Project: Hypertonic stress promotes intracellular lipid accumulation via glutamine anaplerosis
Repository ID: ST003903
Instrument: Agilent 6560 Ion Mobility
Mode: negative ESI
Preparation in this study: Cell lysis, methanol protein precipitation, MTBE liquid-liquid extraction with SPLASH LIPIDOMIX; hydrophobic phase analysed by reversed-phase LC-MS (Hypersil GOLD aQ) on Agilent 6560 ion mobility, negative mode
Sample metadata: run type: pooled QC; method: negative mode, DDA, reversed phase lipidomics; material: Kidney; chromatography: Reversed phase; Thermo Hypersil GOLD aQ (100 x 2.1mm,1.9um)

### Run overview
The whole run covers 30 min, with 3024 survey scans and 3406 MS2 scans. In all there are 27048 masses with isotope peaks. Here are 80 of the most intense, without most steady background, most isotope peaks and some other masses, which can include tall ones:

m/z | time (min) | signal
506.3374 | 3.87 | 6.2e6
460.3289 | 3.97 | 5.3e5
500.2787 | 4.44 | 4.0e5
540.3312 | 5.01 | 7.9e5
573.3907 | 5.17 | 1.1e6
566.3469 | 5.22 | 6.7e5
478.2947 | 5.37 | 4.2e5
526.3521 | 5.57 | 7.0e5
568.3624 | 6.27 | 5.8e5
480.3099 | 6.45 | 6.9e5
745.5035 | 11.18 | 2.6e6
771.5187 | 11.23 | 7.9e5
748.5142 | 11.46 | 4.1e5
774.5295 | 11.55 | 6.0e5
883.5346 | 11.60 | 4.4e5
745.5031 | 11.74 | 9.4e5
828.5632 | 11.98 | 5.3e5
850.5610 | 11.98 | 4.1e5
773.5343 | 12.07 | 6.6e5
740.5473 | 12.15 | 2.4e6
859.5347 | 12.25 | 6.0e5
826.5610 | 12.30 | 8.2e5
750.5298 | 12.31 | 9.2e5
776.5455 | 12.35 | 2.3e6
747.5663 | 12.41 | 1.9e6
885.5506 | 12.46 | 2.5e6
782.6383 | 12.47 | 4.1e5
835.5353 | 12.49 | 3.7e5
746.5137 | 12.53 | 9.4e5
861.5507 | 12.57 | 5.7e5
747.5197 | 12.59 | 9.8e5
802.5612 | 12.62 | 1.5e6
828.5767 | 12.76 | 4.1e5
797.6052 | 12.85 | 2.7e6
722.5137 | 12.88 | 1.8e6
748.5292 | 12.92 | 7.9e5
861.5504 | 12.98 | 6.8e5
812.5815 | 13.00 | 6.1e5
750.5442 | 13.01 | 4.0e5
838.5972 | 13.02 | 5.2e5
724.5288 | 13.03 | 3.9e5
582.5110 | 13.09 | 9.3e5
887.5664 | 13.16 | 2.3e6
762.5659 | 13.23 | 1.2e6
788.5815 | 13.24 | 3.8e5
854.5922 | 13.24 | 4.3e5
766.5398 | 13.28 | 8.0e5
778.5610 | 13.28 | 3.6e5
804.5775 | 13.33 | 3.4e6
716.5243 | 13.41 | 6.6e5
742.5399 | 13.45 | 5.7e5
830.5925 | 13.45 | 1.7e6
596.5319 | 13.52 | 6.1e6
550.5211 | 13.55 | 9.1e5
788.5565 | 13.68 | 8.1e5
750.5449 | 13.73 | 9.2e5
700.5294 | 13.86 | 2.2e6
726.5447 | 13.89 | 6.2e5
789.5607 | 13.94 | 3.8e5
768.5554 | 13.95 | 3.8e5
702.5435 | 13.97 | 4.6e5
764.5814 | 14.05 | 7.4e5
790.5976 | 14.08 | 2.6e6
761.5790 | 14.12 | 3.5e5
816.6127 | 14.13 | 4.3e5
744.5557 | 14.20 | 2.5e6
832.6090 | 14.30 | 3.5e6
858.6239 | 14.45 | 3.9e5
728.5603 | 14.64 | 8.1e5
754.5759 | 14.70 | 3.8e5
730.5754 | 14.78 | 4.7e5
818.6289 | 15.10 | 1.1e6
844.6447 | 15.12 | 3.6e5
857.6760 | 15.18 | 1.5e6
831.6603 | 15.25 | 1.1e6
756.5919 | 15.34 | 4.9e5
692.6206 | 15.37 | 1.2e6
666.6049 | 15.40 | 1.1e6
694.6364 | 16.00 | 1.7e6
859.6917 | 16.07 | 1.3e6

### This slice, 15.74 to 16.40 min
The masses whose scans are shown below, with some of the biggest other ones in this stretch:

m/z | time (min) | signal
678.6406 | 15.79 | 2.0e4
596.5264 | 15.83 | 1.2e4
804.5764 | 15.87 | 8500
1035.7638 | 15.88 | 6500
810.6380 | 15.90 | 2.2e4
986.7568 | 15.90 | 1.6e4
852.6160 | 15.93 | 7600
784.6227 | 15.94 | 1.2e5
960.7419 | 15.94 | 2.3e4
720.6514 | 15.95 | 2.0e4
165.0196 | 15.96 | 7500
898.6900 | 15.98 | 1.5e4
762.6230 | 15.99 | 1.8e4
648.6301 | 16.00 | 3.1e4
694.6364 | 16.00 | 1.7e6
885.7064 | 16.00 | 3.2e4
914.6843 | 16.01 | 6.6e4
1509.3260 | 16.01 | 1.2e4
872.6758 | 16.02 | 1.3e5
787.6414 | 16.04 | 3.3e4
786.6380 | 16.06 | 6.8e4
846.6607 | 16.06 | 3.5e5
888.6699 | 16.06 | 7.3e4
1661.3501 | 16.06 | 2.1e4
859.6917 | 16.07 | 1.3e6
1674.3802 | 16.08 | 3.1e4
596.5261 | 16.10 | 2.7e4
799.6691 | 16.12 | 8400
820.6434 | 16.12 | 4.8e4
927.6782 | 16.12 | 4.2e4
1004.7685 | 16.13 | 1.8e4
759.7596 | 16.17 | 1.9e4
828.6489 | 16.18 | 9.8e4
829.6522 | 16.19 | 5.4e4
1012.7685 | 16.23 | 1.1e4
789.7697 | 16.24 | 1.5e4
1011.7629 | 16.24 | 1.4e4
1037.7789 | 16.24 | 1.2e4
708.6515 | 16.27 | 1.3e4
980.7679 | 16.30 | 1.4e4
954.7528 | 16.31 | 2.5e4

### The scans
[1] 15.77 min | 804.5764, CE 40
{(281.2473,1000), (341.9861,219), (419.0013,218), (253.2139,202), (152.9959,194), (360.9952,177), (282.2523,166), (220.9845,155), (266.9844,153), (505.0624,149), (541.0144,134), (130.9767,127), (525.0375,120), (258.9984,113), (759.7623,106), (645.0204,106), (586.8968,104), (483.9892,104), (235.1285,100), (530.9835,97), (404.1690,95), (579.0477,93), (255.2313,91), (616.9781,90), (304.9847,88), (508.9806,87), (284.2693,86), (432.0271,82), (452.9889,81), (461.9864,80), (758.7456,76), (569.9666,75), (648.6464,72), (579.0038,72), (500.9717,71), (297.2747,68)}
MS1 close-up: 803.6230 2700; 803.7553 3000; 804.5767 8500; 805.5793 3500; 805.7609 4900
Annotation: Likely the lipid PC 34:1 (C42H82NO8P, [M+HCOO]-).

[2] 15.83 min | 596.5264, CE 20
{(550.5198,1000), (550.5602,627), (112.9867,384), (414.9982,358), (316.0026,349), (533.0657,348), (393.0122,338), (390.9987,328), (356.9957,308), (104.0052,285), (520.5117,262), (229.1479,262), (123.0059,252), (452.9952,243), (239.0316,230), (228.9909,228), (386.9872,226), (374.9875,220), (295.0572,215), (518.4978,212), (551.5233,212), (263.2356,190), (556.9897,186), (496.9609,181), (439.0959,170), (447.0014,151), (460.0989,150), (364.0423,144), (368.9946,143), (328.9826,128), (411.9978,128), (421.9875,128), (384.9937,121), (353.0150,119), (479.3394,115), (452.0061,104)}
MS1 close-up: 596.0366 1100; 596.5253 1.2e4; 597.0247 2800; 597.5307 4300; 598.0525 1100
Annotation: The ion is C36H70NO5-. Much of the strong signal is not assigned to this ion.

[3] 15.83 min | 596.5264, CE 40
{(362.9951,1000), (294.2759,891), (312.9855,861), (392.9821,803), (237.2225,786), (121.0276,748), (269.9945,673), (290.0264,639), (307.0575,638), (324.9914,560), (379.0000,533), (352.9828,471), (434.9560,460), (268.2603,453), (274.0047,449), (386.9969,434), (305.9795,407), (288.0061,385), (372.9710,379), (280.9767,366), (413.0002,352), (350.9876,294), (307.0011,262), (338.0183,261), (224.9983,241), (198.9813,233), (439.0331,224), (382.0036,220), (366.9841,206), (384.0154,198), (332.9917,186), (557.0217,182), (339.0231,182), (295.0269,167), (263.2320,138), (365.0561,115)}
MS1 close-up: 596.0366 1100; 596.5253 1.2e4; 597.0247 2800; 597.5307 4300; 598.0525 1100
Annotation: Tentative composition C36H70NO5-. Much of the strong signal is not assigned to this ion.

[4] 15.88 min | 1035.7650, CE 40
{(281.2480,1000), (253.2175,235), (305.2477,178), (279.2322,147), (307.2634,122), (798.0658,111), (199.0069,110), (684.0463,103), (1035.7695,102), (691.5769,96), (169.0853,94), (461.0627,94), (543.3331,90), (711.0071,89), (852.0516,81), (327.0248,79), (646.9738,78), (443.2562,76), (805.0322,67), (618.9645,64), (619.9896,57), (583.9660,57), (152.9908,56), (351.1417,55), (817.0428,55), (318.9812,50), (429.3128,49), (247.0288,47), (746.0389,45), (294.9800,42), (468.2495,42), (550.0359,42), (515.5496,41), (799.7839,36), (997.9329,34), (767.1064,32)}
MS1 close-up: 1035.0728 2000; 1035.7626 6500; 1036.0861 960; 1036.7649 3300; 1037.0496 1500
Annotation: Tentative composition C60H108O11P-.
Peak formulas, by exact mass: 1035.7695 C60H108O11P- (precursor); 691.5769 C43H80O4P-; 429.3128 C24H46O4P-; 351.1417 C11H28O10P-; 307.2634 C20H35O2-; 305.2477 C20H33O2-; 281.2480 C18H33O2-; 279.2322 C18H31O2-

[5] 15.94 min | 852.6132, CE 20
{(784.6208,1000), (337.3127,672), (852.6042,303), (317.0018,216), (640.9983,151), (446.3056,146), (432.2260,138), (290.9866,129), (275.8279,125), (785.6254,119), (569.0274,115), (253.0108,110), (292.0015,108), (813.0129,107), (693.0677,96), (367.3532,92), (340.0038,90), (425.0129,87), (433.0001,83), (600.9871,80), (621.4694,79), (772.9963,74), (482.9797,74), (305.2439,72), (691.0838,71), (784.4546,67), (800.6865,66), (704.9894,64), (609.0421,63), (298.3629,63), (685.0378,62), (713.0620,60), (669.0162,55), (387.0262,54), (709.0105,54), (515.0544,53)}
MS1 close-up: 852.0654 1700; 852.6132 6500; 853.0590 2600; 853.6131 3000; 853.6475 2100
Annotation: Tentative composition C48H87NO9P-.

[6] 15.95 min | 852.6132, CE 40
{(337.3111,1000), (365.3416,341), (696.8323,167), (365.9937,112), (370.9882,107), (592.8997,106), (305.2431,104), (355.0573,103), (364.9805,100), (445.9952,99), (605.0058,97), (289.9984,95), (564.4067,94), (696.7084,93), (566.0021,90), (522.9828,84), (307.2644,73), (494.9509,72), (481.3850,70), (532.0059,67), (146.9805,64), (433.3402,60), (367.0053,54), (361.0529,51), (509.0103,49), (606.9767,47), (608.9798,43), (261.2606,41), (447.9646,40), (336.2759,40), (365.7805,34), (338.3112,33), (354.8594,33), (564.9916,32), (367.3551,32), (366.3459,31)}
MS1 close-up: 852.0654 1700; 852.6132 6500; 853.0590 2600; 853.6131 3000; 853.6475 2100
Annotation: Tentative composition C48H87NO9P-.
Peak formulas, by exact mass: 365.3416 C24H45O2-; 355.0573 C15H16O8P-; 337.3111 C22H41O2-; 307.2644 C20H35O2-

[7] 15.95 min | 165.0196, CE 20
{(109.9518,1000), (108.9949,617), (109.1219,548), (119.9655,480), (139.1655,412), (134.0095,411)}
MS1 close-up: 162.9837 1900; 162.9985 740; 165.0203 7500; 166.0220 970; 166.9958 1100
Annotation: Tentative composition C8H5O4-. Much of the strong signal is not assigned to this ion.

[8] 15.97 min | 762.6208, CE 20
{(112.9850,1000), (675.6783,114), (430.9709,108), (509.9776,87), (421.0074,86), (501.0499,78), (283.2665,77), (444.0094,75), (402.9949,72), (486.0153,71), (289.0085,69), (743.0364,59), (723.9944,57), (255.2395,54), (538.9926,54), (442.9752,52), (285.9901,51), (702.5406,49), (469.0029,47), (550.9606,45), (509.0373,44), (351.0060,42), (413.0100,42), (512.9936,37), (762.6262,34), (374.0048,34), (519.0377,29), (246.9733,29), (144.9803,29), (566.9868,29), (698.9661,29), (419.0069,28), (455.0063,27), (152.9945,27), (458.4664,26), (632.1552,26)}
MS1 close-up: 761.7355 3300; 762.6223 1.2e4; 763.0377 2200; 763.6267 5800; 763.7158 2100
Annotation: Tentative composition C44H85NNaO7-. This ion alone may not settle the call.
Peak formulas, by exact mass: 762.6262 C44H85NNaO7- (precursor); 112.9850 C2H2NaO4-

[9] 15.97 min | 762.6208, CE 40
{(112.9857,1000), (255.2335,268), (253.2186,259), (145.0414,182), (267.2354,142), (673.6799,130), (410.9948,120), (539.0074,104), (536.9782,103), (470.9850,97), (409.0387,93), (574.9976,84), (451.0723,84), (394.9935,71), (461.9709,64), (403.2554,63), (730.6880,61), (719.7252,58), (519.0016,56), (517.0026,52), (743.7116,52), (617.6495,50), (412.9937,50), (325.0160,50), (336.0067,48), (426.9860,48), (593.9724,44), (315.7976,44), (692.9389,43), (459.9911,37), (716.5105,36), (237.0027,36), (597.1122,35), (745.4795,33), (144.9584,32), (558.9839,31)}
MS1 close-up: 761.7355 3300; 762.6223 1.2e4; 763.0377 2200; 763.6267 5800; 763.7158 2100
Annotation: Tentative composition C44H85NNaO7-. This ion alone may not settle the call.

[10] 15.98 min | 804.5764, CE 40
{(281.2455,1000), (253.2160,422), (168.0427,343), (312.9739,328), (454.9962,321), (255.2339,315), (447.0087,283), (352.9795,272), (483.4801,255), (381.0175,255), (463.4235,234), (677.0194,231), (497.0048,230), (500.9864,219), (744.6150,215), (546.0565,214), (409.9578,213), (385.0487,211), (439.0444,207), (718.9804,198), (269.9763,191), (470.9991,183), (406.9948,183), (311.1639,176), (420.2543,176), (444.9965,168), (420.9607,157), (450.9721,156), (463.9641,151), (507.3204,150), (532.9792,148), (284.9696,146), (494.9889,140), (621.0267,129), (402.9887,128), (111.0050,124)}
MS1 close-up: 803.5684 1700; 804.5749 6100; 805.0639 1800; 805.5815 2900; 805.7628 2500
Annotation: The ion is C43H83NO10P-.

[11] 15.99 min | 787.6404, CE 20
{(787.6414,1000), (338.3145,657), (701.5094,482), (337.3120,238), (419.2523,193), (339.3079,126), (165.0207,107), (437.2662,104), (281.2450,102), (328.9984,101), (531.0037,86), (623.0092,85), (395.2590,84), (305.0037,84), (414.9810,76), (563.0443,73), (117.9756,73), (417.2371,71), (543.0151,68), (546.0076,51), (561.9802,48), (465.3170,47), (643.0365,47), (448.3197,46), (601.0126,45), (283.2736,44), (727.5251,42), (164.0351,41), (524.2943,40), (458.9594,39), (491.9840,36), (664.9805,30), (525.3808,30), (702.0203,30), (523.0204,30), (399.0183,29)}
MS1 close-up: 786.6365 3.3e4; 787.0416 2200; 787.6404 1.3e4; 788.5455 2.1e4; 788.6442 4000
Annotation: Tentative composition C45H89NO7P-. What was isolated is the M+1 isotope of that ion.

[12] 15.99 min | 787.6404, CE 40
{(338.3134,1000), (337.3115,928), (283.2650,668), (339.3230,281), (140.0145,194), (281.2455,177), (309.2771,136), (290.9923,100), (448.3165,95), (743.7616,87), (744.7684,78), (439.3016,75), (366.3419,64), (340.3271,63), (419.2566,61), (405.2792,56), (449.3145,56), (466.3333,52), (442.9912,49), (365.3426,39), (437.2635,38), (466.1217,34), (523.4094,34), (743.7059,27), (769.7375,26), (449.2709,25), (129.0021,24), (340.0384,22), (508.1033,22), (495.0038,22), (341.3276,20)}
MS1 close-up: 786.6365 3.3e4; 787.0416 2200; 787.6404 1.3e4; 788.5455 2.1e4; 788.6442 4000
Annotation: The ion is C45H89NO7P-. What was isolated is the M+1 isotope of that ion.

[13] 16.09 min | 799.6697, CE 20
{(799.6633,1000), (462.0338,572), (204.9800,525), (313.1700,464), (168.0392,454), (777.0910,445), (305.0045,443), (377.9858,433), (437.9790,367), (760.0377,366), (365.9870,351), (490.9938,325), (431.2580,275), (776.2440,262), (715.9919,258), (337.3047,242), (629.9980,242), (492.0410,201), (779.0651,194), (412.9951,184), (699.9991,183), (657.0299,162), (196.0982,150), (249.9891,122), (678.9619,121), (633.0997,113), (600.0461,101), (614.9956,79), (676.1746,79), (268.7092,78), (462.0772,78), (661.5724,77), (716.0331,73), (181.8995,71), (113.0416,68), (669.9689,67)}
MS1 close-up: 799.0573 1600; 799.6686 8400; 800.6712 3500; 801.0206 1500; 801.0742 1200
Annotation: Tentative composition C46H92N2O6P-. This ion alone may not settle the call.

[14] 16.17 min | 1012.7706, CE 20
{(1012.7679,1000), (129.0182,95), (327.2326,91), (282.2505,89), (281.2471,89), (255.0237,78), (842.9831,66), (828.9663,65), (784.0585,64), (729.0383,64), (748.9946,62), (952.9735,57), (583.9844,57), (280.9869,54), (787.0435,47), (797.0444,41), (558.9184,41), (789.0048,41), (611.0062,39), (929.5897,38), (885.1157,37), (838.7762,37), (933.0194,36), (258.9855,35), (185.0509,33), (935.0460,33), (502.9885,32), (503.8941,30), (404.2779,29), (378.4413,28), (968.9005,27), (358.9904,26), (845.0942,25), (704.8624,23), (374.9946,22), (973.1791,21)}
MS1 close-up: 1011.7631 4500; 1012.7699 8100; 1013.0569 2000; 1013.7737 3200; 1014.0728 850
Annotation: Tentative composition C58H108O11P-. What was isolated is the M+1 isotope of that ion.

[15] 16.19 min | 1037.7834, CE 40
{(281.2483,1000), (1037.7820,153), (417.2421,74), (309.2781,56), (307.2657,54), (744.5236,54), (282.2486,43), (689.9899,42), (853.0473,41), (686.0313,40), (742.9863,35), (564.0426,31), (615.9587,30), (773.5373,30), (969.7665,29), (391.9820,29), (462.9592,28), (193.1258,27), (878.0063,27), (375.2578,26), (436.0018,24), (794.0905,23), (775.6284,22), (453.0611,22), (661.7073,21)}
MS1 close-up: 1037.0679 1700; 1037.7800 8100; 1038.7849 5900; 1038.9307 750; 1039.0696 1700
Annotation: Tentative composition C67H105O8-.
Peak formulas, by exact mass: 1037.7820 C67H105O8- (precursor); 417.2421 C28H33O3-; 309.2781 C20H37O2-; 281.2483 C18H33O2-

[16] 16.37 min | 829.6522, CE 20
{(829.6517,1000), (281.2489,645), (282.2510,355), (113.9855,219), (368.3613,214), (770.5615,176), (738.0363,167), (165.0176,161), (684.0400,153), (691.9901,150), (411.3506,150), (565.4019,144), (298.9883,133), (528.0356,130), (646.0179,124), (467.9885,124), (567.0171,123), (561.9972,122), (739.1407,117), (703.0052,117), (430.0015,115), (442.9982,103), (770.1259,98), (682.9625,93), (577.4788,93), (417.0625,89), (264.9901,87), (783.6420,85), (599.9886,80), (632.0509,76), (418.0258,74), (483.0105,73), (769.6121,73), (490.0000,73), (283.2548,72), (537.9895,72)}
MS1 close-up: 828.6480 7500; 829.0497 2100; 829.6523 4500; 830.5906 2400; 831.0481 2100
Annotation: Tentative composition C47H91NO8P-. What was isolated is the M+1 isotope of that ion. The spectrum may be mixed.

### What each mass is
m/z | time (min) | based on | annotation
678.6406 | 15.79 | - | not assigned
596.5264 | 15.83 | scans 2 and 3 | probably C36H70NO5- (the spectrum may be mixed)
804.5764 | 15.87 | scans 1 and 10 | likely PC 34:1, C42H82NO8P [M+HCOO]-
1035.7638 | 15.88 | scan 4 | tentatively C60H108O11P-
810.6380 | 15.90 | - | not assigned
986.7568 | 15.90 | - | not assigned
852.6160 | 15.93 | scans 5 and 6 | tentatively C48H87NO9P-
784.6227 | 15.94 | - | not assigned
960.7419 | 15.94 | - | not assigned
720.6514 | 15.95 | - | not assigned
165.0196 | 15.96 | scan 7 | tentatively C8H5O4- (the spectrum may be mixed)
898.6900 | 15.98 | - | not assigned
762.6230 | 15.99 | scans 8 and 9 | tentatively C44H85NNaO7-
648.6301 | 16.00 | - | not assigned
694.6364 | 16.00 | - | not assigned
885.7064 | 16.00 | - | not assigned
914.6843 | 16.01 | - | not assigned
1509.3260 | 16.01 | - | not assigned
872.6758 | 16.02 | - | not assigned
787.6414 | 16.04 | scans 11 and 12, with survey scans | probably an isotope peak of 786.6380
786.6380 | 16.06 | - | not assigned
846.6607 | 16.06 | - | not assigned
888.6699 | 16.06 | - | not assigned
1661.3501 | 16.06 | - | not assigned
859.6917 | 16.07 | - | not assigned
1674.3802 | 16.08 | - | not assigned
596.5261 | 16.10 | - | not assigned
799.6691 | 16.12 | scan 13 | tentatively C46H92N2O6P-
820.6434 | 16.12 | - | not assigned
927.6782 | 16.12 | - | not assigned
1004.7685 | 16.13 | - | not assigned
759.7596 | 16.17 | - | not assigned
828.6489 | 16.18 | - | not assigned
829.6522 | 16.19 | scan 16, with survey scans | probably an isotope peak of 828.6489
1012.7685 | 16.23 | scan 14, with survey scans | probably an isotope peak of 1011.7629
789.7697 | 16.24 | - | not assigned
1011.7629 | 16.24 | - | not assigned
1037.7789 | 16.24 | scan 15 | tentatively C67H105O8-
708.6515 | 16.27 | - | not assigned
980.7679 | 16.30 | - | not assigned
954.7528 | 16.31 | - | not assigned